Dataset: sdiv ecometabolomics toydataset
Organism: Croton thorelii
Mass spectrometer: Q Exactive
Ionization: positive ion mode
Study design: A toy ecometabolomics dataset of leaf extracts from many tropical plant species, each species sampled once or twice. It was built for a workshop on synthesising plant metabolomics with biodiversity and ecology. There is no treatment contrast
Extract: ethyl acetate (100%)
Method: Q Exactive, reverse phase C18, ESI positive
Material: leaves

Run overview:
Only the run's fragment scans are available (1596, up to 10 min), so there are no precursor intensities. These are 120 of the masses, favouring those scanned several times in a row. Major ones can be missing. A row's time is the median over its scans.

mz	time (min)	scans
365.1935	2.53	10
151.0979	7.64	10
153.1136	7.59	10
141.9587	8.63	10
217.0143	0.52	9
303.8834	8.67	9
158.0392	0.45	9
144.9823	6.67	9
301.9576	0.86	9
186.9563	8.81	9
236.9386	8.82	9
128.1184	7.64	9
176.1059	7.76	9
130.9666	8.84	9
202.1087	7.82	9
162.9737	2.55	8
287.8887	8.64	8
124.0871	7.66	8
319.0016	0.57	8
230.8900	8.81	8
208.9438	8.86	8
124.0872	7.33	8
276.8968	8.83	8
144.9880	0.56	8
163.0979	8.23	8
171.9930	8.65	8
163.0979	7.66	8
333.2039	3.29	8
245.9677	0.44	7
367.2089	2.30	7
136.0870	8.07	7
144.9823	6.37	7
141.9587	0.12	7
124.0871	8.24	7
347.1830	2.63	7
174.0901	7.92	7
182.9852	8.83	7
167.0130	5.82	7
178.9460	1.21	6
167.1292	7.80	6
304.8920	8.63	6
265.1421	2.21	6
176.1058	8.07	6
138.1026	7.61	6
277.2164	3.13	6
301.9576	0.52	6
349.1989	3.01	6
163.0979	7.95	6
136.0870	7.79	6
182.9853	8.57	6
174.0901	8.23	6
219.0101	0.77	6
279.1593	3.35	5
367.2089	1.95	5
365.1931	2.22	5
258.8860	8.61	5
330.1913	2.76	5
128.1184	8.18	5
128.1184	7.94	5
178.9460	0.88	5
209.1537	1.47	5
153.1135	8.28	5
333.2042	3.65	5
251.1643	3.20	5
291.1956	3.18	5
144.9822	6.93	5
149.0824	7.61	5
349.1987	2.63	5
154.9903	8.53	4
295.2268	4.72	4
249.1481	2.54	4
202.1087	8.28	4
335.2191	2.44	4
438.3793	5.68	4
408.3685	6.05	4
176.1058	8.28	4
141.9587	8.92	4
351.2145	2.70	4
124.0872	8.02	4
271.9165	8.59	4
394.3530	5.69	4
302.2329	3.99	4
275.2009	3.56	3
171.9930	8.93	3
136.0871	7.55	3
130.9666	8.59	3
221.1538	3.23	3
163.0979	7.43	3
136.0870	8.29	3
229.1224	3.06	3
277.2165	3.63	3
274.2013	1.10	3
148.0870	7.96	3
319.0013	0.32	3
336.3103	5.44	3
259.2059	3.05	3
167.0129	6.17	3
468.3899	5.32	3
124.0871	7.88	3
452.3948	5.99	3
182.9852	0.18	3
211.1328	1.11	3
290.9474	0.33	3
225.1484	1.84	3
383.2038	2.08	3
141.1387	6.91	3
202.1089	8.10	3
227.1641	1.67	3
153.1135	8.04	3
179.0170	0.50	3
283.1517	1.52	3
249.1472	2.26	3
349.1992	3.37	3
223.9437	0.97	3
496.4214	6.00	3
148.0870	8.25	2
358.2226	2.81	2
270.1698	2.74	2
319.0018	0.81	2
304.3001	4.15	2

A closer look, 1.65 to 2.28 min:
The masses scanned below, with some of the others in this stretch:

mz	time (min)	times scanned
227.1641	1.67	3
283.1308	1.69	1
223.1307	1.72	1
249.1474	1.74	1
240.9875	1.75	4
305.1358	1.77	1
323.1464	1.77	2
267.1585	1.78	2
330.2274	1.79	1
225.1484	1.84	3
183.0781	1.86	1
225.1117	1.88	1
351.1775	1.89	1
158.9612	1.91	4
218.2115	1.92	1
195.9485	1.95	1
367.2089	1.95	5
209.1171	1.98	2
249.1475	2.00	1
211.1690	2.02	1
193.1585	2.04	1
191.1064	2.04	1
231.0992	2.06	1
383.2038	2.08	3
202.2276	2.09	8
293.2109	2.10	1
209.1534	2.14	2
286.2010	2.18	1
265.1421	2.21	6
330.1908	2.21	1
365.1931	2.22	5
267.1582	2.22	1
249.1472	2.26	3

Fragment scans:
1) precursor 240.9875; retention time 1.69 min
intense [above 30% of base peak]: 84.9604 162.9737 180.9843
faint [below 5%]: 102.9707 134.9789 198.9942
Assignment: Reads as inorganic or metal-containing ion. (p = 0.80)

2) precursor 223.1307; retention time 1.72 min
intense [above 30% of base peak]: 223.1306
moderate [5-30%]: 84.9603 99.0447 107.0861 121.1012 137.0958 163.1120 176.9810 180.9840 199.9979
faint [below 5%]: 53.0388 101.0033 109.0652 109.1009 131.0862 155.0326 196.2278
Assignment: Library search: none. No confident formula. Low-mass fragments fit 109.1009 C8H13+, 99.0447 C5H7O2+, 53.0388 C4H5+.

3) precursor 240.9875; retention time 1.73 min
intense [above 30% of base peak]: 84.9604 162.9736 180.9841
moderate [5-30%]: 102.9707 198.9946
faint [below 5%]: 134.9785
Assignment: Reads as inorganic or metal-containing ion. (p = 0.80)

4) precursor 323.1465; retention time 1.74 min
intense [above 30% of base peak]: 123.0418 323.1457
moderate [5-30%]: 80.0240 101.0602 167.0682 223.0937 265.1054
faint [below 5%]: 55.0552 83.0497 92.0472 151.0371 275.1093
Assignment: Tentative composition C15H24NaO6+. (p = 0.88).
Fragment ions:
101.0602 C5H9O2+
123.0418 C5H8NaO2+
167.0682 C7H12NaO3+ (C8H12O3 lost)
265.1054 C12H18NaO5+ (C3H6O lost)
323.1457 precursor

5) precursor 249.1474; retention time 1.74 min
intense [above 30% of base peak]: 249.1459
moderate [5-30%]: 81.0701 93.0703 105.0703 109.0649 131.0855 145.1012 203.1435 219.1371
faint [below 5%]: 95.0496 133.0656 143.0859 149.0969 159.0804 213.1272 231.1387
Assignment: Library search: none. No confident formula. Neutral losses: H2O to 231.1387, CH2O to 219.1371, 2 H2O to 213.1272, CH2O2 to 203.1435. Low-mass fragments fit 149.0969 C10H13O+, 145.1012 C11H13+, 143.0859 C11H11+, 131.0855 C10H11+, 109.0649 C7H9O+, 105.0703 C8H9+, 95.0496 C6H7O+, 93.0703 C7H9+, 81.0701 C6H9+.

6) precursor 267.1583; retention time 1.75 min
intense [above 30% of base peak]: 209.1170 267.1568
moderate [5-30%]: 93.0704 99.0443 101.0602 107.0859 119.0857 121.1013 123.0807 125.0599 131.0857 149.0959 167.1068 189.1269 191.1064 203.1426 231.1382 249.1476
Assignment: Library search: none. No confident formula. Neutral losses: H2O to 249.1476, 2 H2O to 231.1382, CH2O2 + H2O to 203.1426, C6H10O4 to 121.1013. Low-mass fragments fit 131.0857 C10H11+, 125.0599 C7H9O2+, 123.0807 C8H11O+, 121.1013 C9H13+, 119.0857 C9H11+, 107.0859 C8H11+, 101.0602 C5H9O2+, 99.0443 C5H7O2+, 93.0704 C7H9+.

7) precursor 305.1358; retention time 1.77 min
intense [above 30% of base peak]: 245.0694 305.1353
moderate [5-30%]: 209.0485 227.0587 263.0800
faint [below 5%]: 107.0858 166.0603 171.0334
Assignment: Tentative composition C15H22NaO5+. Another ion of the same compound would help confirm this.

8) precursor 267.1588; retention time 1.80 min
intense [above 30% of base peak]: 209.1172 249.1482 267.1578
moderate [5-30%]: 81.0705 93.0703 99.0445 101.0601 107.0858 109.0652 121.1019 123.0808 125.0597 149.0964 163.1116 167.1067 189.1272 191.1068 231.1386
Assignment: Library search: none. No confident formula. Neutral losses: H2O to 249.1482, 2 H2O to 231.1386, C6H10O4 to 121.1019. Low-mass fragments fit 149.0964 C10H13O+, 125.0597 C7H9O2+, 123.0808 C8H11O+, 121.1019 C9H13+, 109.0652 C7H9O+, 107.0858 C8H11+, 101.0601 C5H9O2+, 99.0445 C5H7O2+, 93.0703 C7H9+, 81.0705 C6H9+.

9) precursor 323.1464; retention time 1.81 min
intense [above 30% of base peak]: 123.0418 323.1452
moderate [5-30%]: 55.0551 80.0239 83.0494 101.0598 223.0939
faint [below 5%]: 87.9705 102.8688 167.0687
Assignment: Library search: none. Formula candidates: C15H24NaO6+, score 0.11. Low-mass fragments fit 101.0598 C5H9O2+, 83.0494 C5H7O+.

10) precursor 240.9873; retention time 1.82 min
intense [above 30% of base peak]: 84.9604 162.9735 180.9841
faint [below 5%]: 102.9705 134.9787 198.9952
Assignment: Reads as inorganic or metal-containing ion. (p = 0.80)

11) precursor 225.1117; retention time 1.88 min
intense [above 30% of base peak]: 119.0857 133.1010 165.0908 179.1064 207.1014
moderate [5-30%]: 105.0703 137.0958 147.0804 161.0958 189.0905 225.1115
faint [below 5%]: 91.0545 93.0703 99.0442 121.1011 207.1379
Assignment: Ion C12H17O4+, likely [M+H]+ of C12H16O4; structure open. (p = 0.83).
Fragment ions:
105.0703 C8H9+ (C4H8O4 lost)
119.0857 C9H11+ (C3H6O4 lost)
133.1010 C10H13+ (C2H4O4 lost)
137.0958 C9H13O+ (C3H4O3 lost)
147.0804 C10H11O+ (C2H6O3 lost)
161.0958 C11H13O+ (CH2O2 + H2O lost)
165.0908 C10H13O2+ (C2H4O2 lost)
179.1064 C11H15O2+ (CH2O2 lost)
207.1014 C12H15O3+ (H2O lost)
225.1115 precursor

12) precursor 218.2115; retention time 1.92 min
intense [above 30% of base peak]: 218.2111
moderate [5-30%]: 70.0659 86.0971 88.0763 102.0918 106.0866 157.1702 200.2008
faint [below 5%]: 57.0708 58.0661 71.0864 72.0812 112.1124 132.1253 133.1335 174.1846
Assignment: Ion formula C12H28NO2+; adduct and structure open. (p = 1.00).
Fragment ions:
57.0708 C4H9+ (C8H19NO2 lost)
71.0864 C5H11+ (C7H17NO2 lost)
200.2008 C12H26NO+ (H2O lost)
218.2111 precursor

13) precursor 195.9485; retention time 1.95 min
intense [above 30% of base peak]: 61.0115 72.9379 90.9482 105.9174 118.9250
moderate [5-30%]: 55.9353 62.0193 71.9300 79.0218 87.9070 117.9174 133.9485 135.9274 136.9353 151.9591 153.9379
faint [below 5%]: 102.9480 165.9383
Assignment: Reads as inorganic or metal-containing ion. (p = 0.80)

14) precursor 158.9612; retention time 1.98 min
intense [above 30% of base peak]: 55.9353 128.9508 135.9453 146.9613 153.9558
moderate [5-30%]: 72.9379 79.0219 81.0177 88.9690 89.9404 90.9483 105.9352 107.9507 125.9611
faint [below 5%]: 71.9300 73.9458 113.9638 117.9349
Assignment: Reads as inorganic or metal-containing ion. (p = 0.80)

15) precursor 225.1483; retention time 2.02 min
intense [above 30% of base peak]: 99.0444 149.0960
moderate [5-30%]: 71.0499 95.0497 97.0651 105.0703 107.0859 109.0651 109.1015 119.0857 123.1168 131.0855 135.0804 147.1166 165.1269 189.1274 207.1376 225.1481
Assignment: Ion formula C13H21O3+; adduct and structure open. (p = 1.00).
Fragment ions:
71.0499 C4H7O+ (C9H14O2 lost)
95.0497 C6H7O+ (C7H14O2 lost)
97.0651 C6H9O+ (C7H12O2 lost)
99.0444 C5H7O2+ (C8H14O lost)
105.0703 C8H9+ (C5H12O3 lost)
107.0859 C8H11+ (C5H10O3 lost)
109.0651 C7H9O+ (C6H12O2 lost)
109.1015 C8H13+ (C5H8O3 lost)
119.0857 C9H11+ (C4H10O3 lost)
123.1168 C9H15+ (C4H6O3 lost)
131.0855 C10H11+
135.0804 C9H11O+ (C4H10O2 lost)
147.1166 C11H15+ (C2H6O3 lost)
149.0960 C10H13O+ (C3H8O2 lost)
165.1269 C11H17O+ (C2H4O2 lost)
189.1274 C13H17O+ (2 H2O lost)
225.1481 precursor

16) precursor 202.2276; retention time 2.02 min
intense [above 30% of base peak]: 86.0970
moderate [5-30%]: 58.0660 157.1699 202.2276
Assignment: Ion formula C11H28N3+; adduct and structure open. (p = 1.00). Class: Organonitrogen compounds.
Fragment ions:
58.0660 C3H8N+ (C8H20N2 lost)
86.0970 C5H12N+ (C6H16N2 lost)
157.1699 C9H21N2+ (C2H7N lost)
202.2276 precursor
Possible structures for C11H27N3 [M+H]+ (probability):
0.51 2,6,10-Trimethyl-2,6,10-triazaundecane, CN(C)CCCN(C)CCCN(C)C
0.49 not listed

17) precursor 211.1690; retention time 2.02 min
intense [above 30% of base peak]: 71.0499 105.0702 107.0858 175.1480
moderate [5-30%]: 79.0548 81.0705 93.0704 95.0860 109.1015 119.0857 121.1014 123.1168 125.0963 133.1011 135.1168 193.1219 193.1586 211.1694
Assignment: Ion C13H23O2+, likely [M+H]+ of C13H22O2; structure open. (p = 0.91).
Fragment ions:
71.0499 C4H7O+ (C9H16O lost)
79.0548 C6H7+ (C7H16O2 lost)
81.0705 C6H9+ (C7H14O2 lost)
93.0704 C7H9+ (C6H14O2 lost)
95.0860 C7H11+ (C6H12O2 lost)
105.0702 C8H9+
107.0858 C8H11+ (C5H12O2 lost)
109.1015 C8H13+ (C5H10O2 lost)
121.1014 C9H13+ (C4H10O2 lost)
123.1168 C9H15+ (C4H8O2 lost)
125.0963 C8H13O+ (C5H10O lost)
133.1011 C10H13+
135.1168 C10H15+ (C3H8O2 lost)
175.1480 C13H19+ (2 H2O lost)
193.1586 C13H21O+ (H2O lost)
211.1694 precursor
Possible structures for C13H22O2 [M+H]+ (probability):
0.09 CC(=O)CCC=C(C)CCC(=O)C(C)C (in silico)
0.07 C=C1CCC(O)C(C)(C)C1CCC(C)=O
0.04 4-(4-hydroxy-2,6,6-trimethylcyclohexen-1-yl)butan-2-one, CC(=O)CCC1=C(C)CC(O)CC1(C)C
0.80 not listed

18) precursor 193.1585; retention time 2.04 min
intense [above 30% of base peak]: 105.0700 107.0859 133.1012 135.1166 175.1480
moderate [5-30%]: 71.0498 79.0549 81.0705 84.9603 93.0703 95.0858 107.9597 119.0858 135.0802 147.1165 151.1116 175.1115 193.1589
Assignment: Elutes with scan 17, and together they fit one molecule, C13H22O2, as [M+H]+ there and [M+H-H2O]+ here. That would make the ion C13H21O+.
Fragment ions:
71.0498 C4H7O+ (C9H14 lost)
79.0549 C6H7+ (C7H14O lost)
81.0705 C6H9+ (C7H12O lost)
93.0703 C7H9+ (C6H12O lost)
95.0858 C7H11+ (C6H10O lost)
105.0700 C8H9+ (C5H12O lost)
107.0859 C8H11+ (C5H10O lost)
119.0858 C9H11+ (C4H10O lost)
133.1012 C10H13+ (C3H8O lost)
135.0802 C9H11O+ (C4H10 lost)
135.1166 C10H15+ (C3H6O lost)
147.1165 C11H15+ (C2H6O lost)
151.1116 C10H15O+ (C3H6 lost)
175.1480 C13H19+ (H2O lost)
193.1589 precursor

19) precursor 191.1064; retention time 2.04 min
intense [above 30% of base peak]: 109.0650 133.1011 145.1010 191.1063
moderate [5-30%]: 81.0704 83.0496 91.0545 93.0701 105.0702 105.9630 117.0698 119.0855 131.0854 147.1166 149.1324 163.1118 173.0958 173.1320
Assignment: Ion formula C12H15O2+; adduct and structure open. (p = 1.00).
Fragment ions:
81.0704 C6H9+ (C6H6O2 lost)
83.0496 C5H7O+ (C7H8O lost)
91.0545 C7H7+ (C5H8O2 lost)
93.0701 C7H9+ (C5H6O2 lost)
105.0702 C8H9+ (C4H6O2 lost)
109.0650 C7H9O+ (C5H6O lost)
117.0698 C9H9+ (C3H6O2 lost)
119.0855 C9H11+ (C3H4O2 lost)
131.0854 C10H11+ (C2H4O2 lost)
133.1011 C10H13+ (C2H2O2 lost)
145.1010 C11H13+ (CH2O2 lost)
147.1166 C11H15+ (CO2 lost)
163.1118 C11H15O+ (CO lost)
173.0958 C12H13O+ (H2O lost)
191.1063 precursor

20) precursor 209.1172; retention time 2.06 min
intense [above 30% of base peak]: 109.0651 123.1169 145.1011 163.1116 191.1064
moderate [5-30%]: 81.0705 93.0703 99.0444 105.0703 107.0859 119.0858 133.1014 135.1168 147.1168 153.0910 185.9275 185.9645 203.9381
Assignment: Ion formula C12H17O3+; adduct and structure open. (p = 1.00).
Fragment ions:
81.0705 C6H9+ (C6H8O3 lost)
93.0703 C7H9+ (C5H8O3 lost)
99.0444 C5H7O2+ (C7H10O lost)
105.0703 C8H9+ (C4H8O3 lost)
107.0859 C8H11+ (C4H6O3 lost)
109.0651 C7H9O+ (C5H8O2 lost)
119.0858 C9H11+ (C3H6O3 lost)
123.1169 C9H15+ (C3H2O3 lost)
133.1014 C10H13+ (C2H4O3 lost)
135.1168 C10H15+ (C2H2O3 lost)
145.1011 C11H13+ (CH2O2 + H2O lost)
147.1168 C11H15+ (CH2O3 lost)
153.0910 C9H13O2+ (C3H4O lost)
163.1116 C11H15O+ (CH2O2 lost)
191.1064 C12H15O2+ (H2O lost)

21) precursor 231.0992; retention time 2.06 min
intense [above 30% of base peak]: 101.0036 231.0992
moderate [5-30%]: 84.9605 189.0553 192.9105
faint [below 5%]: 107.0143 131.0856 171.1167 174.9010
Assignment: Ion formula C12H16NaO3+; adduct and structure open. Another ion of the same compound would help confirm this.

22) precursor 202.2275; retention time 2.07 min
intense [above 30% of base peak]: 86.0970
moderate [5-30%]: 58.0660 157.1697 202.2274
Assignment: Ion formula C11H28N3+; adduct and structure open. (p = 1.00). Class: Organonitrogen compounds.
Fragment ions:
58.0660 C3H8N+ (C8H20N2 lost)
86.0970 C5H12N+ (C6H16N2 lost)
157.1697 C9H21N2+ (C2H7N lost)
202.2274 precursor
Possible structures for C11H27N3 [M+H]+ (probability):
0.51 2,6,10-Trimethyl-2,6,10-triazaundecane, CN(C)CCCN(C)CCCN(C)C
0.49 not listed

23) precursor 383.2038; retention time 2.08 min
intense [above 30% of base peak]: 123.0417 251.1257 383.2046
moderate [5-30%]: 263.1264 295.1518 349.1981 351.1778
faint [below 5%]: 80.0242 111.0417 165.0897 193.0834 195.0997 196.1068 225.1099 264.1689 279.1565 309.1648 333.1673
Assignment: Ion C18H32NaO7+, likely [M+Na]+ of C18H32O7; structure open. A better scan would help confirm this. (p = 0.90).
Fragment ions:
111.0417 C4H8NaO2+
123.0417 C5H8NaO2+
165.0897 C8H14NaO2+
193.0834 C9H14NaO3+ (C9H18O4 lost)
195.0997 C9H16NaO3+ (C9H16O4 lost)
225.1099 C10H18NaO4+ (C8H14O3 lost)
251.1257 C12H20NaO4+ (C6H12O3 lost)
263.1264 C13H20NaO4+ (C5H12O3 lost)
295.1518 C14H24NaO5+ (C4H8O2 lost)
351.1778 C17H28NaO6+ (CH4O lost)
383.2046 precursor

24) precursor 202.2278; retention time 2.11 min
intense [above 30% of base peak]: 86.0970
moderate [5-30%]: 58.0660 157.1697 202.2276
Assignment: Ion formula C11H28N3+; adduct and structure open. (p = 1.00). Class: Organonitrogen compounds.
Fragment ions:
58.0660 C3H8N+ (C8H20N2 lost)
86.0970 C5H12N+ (C6H16N2 lost)
157.1697 C9H21N2+ (C2H7N lost)
202.2276 precursor
Possible structures for C11H27N3 [M+H]+ (probability):
0.51 2,6,10-Trimethyl-2,6,10-triazaundecane, CN(C)CCCN(C)CCCN(C)C
0.49 not listed

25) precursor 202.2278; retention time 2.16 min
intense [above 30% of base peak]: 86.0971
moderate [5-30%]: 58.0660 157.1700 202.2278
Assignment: Ion formula C11H28N3+; adduct and structure open. (p = 1.00). Class: Organonitrogen compounds.
Fragment ions:
58.0660 C3H8N+ (C8H20N2 lost)
86.0971 C5H12N+ (C6H16N2 lost)
157.1700 C9H21N2+ (C2H7N lost)
202.2278 precursor
Possible structures for C11H27N3 [M+H]+ (probability):
0.51 2,6,10-Trimethyl-2,6,10-triazaundecane, CN(C)CCCN(C)CCCN(C)C
0.49 not listed

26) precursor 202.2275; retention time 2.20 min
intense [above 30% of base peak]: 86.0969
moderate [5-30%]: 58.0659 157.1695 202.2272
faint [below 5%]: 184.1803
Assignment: Ion formula C11H28N3+; adduct and structure open. (p = 1.00). Class: Organonitrogen compounds.
Fragment ions:
58.0659 C3H8N+ (C8H20N2 lost)
86.0969 C5H12N+ (C6H16N2 lost)
157.1695 C9H21N2+ (C2H7N lost)
202.2272 precursor
Possible structures for C11H27N3 [M+H]+ (probability):
0.51 2,6,10-Trimethyl-2,6,10-triazaundecane, CN(C)CCCN(C)CCCN(C)C
0.49 not listed

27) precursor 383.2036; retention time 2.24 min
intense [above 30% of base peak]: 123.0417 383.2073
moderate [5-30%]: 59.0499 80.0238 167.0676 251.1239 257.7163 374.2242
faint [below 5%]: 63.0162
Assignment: Ion C18H32NaO7+, likely [M+Na]+ of C18H32O7; structure open. A better scan would help confirm this. (p = 0.76).
Fragment ions:
59.0499 C3H7O+
123.0417 C5H8NaO2+
167.0676 C7H12NaO3+
383.2073 precursor

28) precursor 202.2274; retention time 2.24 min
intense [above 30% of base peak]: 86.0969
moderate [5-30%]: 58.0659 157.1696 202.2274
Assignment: Ion formula C11H28N3+; adduct and structure open. (p = 1.00). Class: Organonitrogen compounds.
Fragment ions:
58.0659 C3H8N+ (C8H20N2 lost)
86.0969 C5H12N+ (C6H16N2 lost)
157.1696 C9H21N2+ (C2H7N lost)
202.2274 precursor
Possible structures for C11H27N3 [M+H]+ (probability):
0.51 2,6,10-Trimethyl-2,6,10-triazaundecane, CN(C)CCCN(C)CCCN(C)C
0.49 not listed

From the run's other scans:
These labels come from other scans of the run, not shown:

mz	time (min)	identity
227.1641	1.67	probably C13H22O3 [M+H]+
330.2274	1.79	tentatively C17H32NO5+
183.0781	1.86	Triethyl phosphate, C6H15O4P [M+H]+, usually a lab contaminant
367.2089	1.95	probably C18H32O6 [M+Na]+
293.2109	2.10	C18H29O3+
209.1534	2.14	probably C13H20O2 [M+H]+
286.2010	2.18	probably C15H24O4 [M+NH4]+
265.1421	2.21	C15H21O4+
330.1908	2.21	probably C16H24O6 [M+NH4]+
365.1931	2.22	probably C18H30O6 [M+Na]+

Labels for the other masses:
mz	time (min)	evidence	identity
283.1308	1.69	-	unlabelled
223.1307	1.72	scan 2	unlabelled
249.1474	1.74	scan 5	unlabelled
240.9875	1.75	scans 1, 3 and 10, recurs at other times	probably an inorganic or metal-containing ion (perhaps background, or a peak's tail)
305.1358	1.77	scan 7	tentatively C15H22NaO5+
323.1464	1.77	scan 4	tentatively C15H24NaO6+
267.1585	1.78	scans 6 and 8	unlabelled
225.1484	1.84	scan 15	C13H21O3+
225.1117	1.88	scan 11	probably C12H16O4 [M+H]+
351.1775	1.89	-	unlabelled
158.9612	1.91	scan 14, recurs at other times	probably an inorganic or metal-containing ion (perhaps background, or a peak's tail)
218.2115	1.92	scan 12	C12H28NO2+
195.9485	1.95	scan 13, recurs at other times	probably an inorganic or metal-containing ion (perhaps background, or a peak's tail)
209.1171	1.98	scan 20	C12H17O3+
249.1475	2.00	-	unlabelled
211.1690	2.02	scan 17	probably C13H22O2 [M+H]+
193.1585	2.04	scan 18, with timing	probably [M+H-H2O]+ of the molecule that gives 211.1690 (C13H22O2)
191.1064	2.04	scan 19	C12H15O2+
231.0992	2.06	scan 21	probably C12H16NaO3+
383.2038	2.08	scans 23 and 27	probably C18H32O7 [M+Na]+
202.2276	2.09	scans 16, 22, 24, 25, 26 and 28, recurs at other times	C11H28N3+ (perhaps background, or a peak's tail)
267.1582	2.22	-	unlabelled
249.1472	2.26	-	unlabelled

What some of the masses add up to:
- At 2.02 min, 2 masses probably come from one molecule, C13H22O2: 211.1690 [M+H]+ and 193.1585 [M+H-H2O]+.